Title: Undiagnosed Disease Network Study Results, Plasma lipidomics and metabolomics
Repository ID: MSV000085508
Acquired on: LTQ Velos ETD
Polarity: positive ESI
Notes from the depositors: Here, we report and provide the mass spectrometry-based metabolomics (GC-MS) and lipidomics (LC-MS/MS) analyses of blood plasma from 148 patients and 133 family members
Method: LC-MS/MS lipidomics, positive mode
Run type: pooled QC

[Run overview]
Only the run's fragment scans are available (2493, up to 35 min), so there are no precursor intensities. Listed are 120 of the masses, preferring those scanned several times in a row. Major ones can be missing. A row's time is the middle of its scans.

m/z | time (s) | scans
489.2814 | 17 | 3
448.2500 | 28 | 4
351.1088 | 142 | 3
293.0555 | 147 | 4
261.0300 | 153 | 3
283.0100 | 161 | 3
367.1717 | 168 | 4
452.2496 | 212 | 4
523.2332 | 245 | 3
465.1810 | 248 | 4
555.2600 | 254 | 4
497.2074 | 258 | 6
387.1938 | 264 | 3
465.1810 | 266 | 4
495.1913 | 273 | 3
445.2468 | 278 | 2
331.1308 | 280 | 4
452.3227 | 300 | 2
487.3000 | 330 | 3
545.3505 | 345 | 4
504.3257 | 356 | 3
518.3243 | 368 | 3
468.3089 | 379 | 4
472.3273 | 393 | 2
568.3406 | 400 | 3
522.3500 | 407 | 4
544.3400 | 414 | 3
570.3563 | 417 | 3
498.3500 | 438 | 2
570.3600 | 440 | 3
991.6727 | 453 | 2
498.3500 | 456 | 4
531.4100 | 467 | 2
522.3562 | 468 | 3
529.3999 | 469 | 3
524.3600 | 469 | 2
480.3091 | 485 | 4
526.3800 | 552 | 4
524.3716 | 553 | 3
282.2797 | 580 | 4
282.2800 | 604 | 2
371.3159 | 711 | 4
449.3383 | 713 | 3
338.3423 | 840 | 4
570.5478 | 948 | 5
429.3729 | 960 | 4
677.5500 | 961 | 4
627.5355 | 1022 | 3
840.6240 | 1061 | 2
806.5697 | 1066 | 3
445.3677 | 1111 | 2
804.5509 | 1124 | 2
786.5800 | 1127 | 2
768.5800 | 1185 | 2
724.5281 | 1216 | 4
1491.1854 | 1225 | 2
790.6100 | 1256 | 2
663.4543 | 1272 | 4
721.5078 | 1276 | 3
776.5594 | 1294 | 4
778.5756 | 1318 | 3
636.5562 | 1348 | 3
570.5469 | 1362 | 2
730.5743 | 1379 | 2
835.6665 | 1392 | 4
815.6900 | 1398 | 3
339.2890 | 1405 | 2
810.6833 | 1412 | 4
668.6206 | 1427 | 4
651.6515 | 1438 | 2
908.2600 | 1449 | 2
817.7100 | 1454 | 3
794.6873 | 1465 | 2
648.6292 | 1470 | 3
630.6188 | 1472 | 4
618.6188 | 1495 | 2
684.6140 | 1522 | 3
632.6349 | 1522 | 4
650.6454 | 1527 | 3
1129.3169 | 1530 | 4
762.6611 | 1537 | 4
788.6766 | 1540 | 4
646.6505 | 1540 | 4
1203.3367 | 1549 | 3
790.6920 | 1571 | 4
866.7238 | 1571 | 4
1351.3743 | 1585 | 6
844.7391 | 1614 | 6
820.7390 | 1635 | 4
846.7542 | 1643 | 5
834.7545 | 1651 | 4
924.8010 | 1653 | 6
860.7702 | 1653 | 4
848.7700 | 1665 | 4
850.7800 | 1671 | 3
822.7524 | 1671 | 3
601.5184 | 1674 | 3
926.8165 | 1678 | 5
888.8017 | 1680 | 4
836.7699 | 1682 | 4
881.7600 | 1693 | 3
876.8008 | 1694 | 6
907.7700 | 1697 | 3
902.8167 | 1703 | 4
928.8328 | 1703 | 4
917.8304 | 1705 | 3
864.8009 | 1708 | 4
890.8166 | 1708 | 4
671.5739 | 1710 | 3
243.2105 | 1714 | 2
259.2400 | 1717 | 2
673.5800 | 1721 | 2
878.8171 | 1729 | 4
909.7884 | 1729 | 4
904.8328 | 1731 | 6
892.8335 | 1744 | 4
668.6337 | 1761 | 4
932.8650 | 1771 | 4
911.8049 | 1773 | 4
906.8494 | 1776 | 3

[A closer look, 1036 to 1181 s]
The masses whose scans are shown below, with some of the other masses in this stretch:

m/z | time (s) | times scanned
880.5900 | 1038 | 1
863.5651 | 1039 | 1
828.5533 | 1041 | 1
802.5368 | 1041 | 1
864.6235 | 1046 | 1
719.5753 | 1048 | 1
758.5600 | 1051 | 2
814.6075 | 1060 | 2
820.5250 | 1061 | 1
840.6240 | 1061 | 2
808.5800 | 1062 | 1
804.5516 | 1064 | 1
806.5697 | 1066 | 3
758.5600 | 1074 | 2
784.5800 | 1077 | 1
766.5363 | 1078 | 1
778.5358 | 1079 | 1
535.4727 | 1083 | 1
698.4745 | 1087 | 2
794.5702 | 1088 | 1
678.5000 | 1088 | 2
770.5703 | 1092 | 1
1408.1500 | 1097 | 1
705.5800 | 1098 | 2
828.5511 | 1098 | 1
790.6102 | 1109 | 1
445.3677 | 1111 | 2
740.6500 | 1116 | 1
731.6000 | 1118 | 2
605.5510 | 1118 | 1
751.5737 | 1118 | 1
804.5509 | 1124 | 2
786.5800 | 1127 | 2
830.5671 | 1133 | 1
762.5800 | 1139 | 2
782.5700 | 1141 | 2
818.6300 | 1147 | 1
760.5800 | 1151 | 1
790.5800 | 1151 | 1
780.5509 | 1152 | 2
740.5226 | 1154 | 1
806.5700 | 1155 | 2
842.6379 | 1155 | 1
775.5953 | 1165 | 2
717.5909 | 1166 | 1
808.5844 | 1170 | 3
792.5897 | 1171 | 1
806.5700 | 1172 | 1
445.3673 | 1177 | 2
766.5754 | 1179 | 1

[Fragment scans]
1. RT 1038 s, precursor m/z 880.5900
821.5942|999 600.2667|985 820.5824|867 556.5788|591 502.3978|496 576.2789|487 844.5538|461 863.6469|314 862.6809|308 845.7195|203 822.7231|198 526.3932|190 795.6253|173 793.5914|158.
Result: Tentative composition C45H87NO13P+. A better scan would help confirm this.

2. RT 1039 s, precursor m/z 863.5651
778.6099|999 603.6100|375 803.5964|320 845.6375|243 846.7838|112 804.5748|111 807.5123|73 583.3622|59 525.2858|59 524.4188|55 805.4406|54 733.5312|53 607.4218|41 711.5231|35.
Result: Tentative composition C45H84O13P+. A better scan would help confirm this. Much of the strong signal is not assigned to this ion.

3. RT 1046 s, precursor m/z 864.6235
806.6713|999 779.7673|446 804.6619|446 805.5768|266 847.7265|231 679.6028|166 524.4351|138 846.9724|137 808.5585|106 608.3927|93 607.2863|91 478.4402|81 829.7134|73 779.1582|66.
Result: Tentative composition C46H90NO11S+. A better scan would help confirm this. Much of the strong signal is not assigned to this ion.

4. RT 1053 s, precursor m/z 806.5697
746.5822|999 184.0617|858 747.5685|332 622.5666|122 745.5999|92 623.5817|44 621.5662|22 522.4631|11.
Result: C46H81NO8P+; most likely C46H80NO8P as [M+H]+. No structure assigned. Class: Glycerophospholipids.
Peak formulas, by exact mass: m/z 184.0617 C8H10NO4+; m/z 747.5685 C45H80O6P+ (CHNO2 lost)

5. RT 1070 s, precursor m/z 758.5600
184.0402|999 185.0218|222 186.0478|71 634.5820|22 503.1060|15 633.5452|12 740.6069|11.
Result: Formula candidates: C42H82NO6P2+, score 0.34.

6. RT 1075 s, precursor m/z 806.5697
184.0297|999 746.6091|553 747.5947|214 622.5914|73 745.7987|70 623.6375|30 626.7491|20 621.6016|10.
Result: Tentative composition C46H81NO8P+. A better scan would help confirm this.

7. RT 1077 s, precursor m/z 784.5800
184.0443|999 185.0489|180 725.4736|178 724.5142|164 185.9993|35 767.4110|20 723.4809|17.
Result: Tentative composition C44H83NO8P+. Class: Glycerophospholipids.

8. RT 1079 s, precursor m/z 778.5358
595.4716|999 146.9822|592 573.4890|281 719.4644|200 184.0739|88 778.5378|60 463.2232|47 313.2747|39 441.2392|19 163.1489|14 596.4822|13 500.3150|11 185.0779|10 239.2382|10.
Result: Tentative composition C42H78NNaO8P+.
Peak formulas, by exact mass: m/z 146.9822 C2H5NaO4P+; m/z 463.2232 C23H37NaO6P+; m/z 719.4644 C39H69NaO8P+ (C3H9N lost); m/z 778.5378 C42H78NNaO8P+ precursor

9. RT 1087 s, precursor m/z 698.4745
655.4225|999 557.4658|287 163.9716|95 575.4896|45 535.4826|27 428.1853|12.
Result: C36H70NNaO8P+; most likely C36H70NO8P as [M+Na]+. No structure assigned. A better scan would help confirm this.
Peak formulas, by exact mass: m/z 163.9716 CH4NNaO5P+

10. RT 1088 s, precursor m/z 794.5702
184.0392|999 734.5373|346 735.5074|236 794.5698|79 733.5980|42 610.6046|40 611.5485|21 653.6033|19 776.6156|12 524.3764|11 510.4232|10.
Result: Tentative composition C45H81NO8P+. A better scan would help confirm this.
Peak formulas, by exact mass: m/z 184.0392 C11H6NO2+; m/z 794.5698 C45H81NO8P+ precursor

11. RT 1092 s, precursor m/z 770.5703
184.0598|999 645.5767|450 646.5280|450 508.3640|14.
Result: Tentative composition C43H81NO8P+. Class: Glycerophospholipids.
Peak formulas, by exact mass: m/z 184.0598 C8H10NO4+

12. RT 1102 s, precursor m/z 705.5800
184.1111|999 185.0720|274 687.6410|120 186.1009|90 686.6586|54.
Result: Tentative composition C40H82O7P+. A better scan would help confirm this.

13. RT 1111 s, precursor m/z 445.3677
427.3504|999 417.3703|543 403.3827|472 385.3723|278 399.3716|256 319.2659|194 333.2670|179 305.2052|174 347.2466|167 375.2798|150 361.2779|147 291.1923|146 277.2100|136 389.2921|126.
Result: The ion is C29H49O3+. A better scan would help confirm this. Much of the strong signal is not assigned to this ion.

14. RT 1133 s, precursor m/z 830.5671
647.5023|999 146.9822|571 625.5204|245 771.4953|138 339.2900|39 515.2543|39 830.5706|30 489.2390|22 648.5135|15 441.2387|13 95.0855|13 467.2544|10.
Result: C46H82NNaO8P+; most likely C46H82NO8P as [M+Na]+. No structure assigned. Class: Glycerophospholipids.
Peak formulas, by exact mass: m/z 146.9822 C2H5NaO4P+; m/z 771.4953 C43H73NaO8P+ (C3H9N lost); m/z 830.5706 C46H82NNaO8P+ precursor

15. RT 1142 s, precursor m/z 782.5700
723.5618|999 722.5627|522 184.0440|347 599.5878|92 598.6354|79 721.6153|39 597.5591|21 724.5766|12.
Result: The ion is C44H81NO8P+.

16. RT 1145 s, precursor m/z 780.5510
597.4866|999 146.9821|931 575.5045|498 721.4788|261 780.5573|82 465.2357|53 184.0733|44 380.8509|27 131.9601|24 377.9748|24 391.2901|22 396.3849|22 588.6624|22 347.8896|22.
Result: C42H80NNaO8P+; most likely C42H80NO8P as [M+Na]+. No structure assigned.
Peak formulas, by exact mass: m/z 146.9821 C2H5NaO4P+; m/z 721.4788 C39H71NaO8P+ (C3H9N lost); m/z 780.5573 C42H80NNaO8P+ precursor

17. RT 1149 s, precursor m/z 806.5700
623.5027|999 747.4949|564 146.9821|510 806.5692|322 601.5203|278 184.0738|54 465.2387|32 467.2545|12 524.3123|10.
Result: Probably PC 36:3, C44H82NO8P, as [M+Na]+.
Peak formulas, by exact mass: m/z 146.9821 C2H5NaO4P+; m/z 747.4949 C41H73NaO8P+ (C3H9N lost); m/z 806.5692 C44H82NNaO8P+ precursor

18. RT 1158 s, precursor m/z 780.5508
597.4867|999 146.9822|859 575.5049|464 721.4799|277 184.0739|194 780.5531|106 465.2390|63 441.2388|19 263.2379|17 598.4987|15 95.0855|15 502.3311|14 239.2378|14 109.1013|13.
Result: C42H80NNaO8P+; most likely C42H80NO8P as [M+Na]+. No structure assigned. Class: Glycerophospholipids.
Peak formulas, by exact mass: m/z 146.9822 C2H5NaO4P+; m/z 465.2390 C23H39NaO6P+; m/z 721.4799 C39H71NaO8P+ (C3H9N lost); m/z 780.5531 C42H80NNaO8P+ precursor

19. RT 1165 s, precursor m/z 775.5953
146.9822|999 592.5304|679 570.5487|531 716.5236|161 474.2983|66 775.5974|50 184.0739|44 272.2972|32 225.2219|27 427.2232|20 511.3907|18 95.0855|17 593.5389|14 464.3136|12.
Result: Tentative composition C42H84N2O8P+. A better scan would help confirm this.
Peak formulas, by exact mass: m/z 184.0739 C5H15NO4P+; m/z 474.2983 C24H45NO6P+; m/z 592.5304 C37H70NO4+; m/z 716.5236 C39H75NO8P+ (C3H9N lost); m/z 775.5974 C42H84N2O8P+ precursor

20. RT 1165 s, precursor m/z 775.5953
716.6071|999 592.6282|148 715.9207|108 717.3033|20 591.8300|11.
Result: Tentative composition C42H84N2O8P+. A better scan would help confirm this.

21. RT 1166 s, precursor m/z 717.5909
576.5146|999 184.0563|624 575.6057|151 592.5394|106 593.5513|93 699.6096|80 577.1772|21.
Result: Lipid SM 35:1;O2 (C40H81N2O6P, [M+H]+); chains and positions are not fixed. A better scan would help confirm this.
Peak formulas, by exact mass: m/z 576.5146 C33H71NO4P+

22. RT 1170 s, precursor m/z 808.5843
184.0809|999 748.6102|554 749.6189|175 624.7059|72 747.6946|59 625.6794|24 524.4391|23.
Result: Tentative composition C46H83NO8P+.

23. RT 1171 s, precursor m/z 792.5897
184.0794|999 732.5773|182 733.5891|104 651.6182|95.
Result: Tentative composition C46H83NO7P+. Much of the strong signal is not assigned to this ion.

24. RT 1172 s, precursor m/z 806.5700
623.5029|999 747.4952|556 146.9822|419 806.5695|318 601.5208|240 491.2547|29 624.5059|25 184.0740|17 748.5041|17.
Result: Tentative composition C44H82NNaO8P+. Class: Glycerophospholipids.
Peak formulas, by exact mass: m/z 146.9822 C2H5NaO4P+; m/z 747.4952 C41H73NaO8P+ (C3H9N lost); m/z 806.5695 C44H82NNaO8P+ precursor

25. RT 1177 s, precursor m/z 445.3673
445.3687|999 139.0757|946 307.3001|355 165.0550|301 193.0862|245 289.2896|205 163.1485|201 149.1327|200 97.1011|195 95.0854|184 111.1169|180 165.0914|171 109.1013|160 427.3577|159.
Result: The ion is C29H49O3+.
Peak formulas, by exact mass: m/z 95.0854 C7H11+; m/z 97.1011 C7H13+; m/z 109.1013 C8H13+; m/z 111.1169 C8H15+; m/z 139.0757 C8H11O2+; m/z 149.1327 C11H17+; m/z 163.1485 C12H19+; m/z 165.0550 C9H9O3+; m/z 165.0914 C10H13O2+; m/z 193.0862 C11H13O3+; m/z 289.2896 C21H37+; m/z 307.3001 C21H39O+; m/z 427.3577 C29H47O2+ (H2O lost); m/z 445.3687 C29H49O3+ precursor

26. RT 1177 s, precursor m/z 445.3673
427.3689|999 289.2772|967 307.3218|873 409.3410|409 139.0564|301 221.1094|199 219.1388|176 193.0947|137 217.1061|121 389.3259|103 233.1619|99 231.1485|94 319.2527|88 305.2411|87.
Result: Tentative composition C29H49O3+. A better scan would help confirm this.

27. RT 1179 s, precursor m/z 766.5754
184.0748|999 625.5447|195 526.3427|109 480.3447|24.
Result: The ion is C44H81NO7P+.

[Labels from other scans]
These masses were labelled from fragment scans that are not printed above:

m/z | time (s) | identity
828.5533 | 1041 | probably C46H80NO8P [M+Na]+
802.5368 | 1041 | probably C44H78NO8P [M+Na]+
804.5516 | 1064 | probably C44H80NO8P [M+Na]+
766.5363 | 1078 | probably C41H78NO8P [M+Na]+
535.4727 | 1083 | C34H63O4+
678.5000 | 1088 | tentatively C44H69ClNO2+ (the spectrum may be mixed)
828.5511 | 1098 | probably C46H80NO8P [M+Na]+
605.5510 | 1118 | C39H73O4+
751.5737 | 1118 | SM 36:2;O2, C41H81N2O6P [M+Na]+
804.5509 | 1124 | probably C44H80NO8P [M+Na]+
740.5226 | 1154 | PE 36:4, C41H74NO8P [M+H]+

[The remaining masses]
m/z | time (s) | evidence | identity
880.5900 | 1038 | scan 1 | tentatively C45H87NO13P+
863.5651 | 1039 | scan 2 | tentatively C45H84O13P+ (the spectrum may be mixed)
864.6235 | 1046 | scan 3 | tentatively C46H90NO11S+ (the spectrum may be mixed)
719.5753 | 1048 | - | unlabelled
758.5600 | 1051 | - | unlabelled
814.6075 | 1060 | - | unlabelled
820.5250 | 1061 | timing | probably [M+K]+ of the molecule that gives 804.5516 (C44H80NO8P)
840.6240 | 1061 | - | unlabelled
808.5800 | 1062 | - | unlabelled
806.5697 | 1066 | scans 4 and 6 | probably C46H80NO8P [M+H]+
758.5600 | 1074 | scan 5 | unlabelled
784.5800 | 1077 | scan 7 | tentatively C44H83NO8P+
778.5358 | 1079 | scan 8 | tentatively C42H78NNaO8P+
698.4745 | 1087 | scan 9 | probably C36H70NO8P [M+Na]+
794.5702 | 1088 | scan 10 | tentatively C45H81NO8P+
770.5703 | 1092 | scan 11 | tentatively C43H81NO8P+
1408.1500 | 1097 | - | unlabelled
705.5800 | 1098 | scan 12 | tentatively C40H82O7P+
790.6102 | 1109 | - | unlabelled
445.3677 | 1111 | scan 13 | probably C29H49O3+ (the spectrum may be mixed)
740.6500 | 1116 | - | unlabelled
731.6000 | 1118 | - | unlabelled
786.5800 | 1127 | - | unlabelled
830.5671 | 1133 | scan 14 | probably C46H82NO8P [M+Na]+
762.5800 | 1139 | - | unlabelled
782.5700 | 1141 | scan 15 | probably C44H81NO8P+
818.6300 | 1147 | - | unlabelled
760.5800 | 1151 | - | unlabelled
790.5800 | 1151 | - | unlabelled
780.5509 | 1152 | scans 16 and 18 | probably C42H80NO8P [M+Na]+
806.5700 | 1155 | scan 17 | likely PC 36:3, C44H82NO8P [M+Na]+
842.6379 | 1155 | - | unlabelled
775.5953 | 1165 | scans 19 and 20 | tentatively C42H84N2O8P+
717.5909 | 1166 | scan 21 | likely SM 35:1;O2, C40H81N2O6P [M+H]+
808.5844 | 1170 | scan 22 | tentatively C46H83NO8P+
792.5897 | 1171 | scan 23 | tentatively C46H83NO7P+ (the spectrum may be mixed)
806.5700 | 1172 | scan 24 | tentatively C44H82NNaO8P+
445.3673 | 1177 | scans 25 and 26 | C29H49O3+
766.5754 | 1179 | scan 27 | probably C44H81NO7P+

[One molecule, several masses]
- At 1064 s, 2 masses probably come from one molecule, C44H80NO8P: 804.5516 [M+Na]+ and 820.5250 [M+K]+.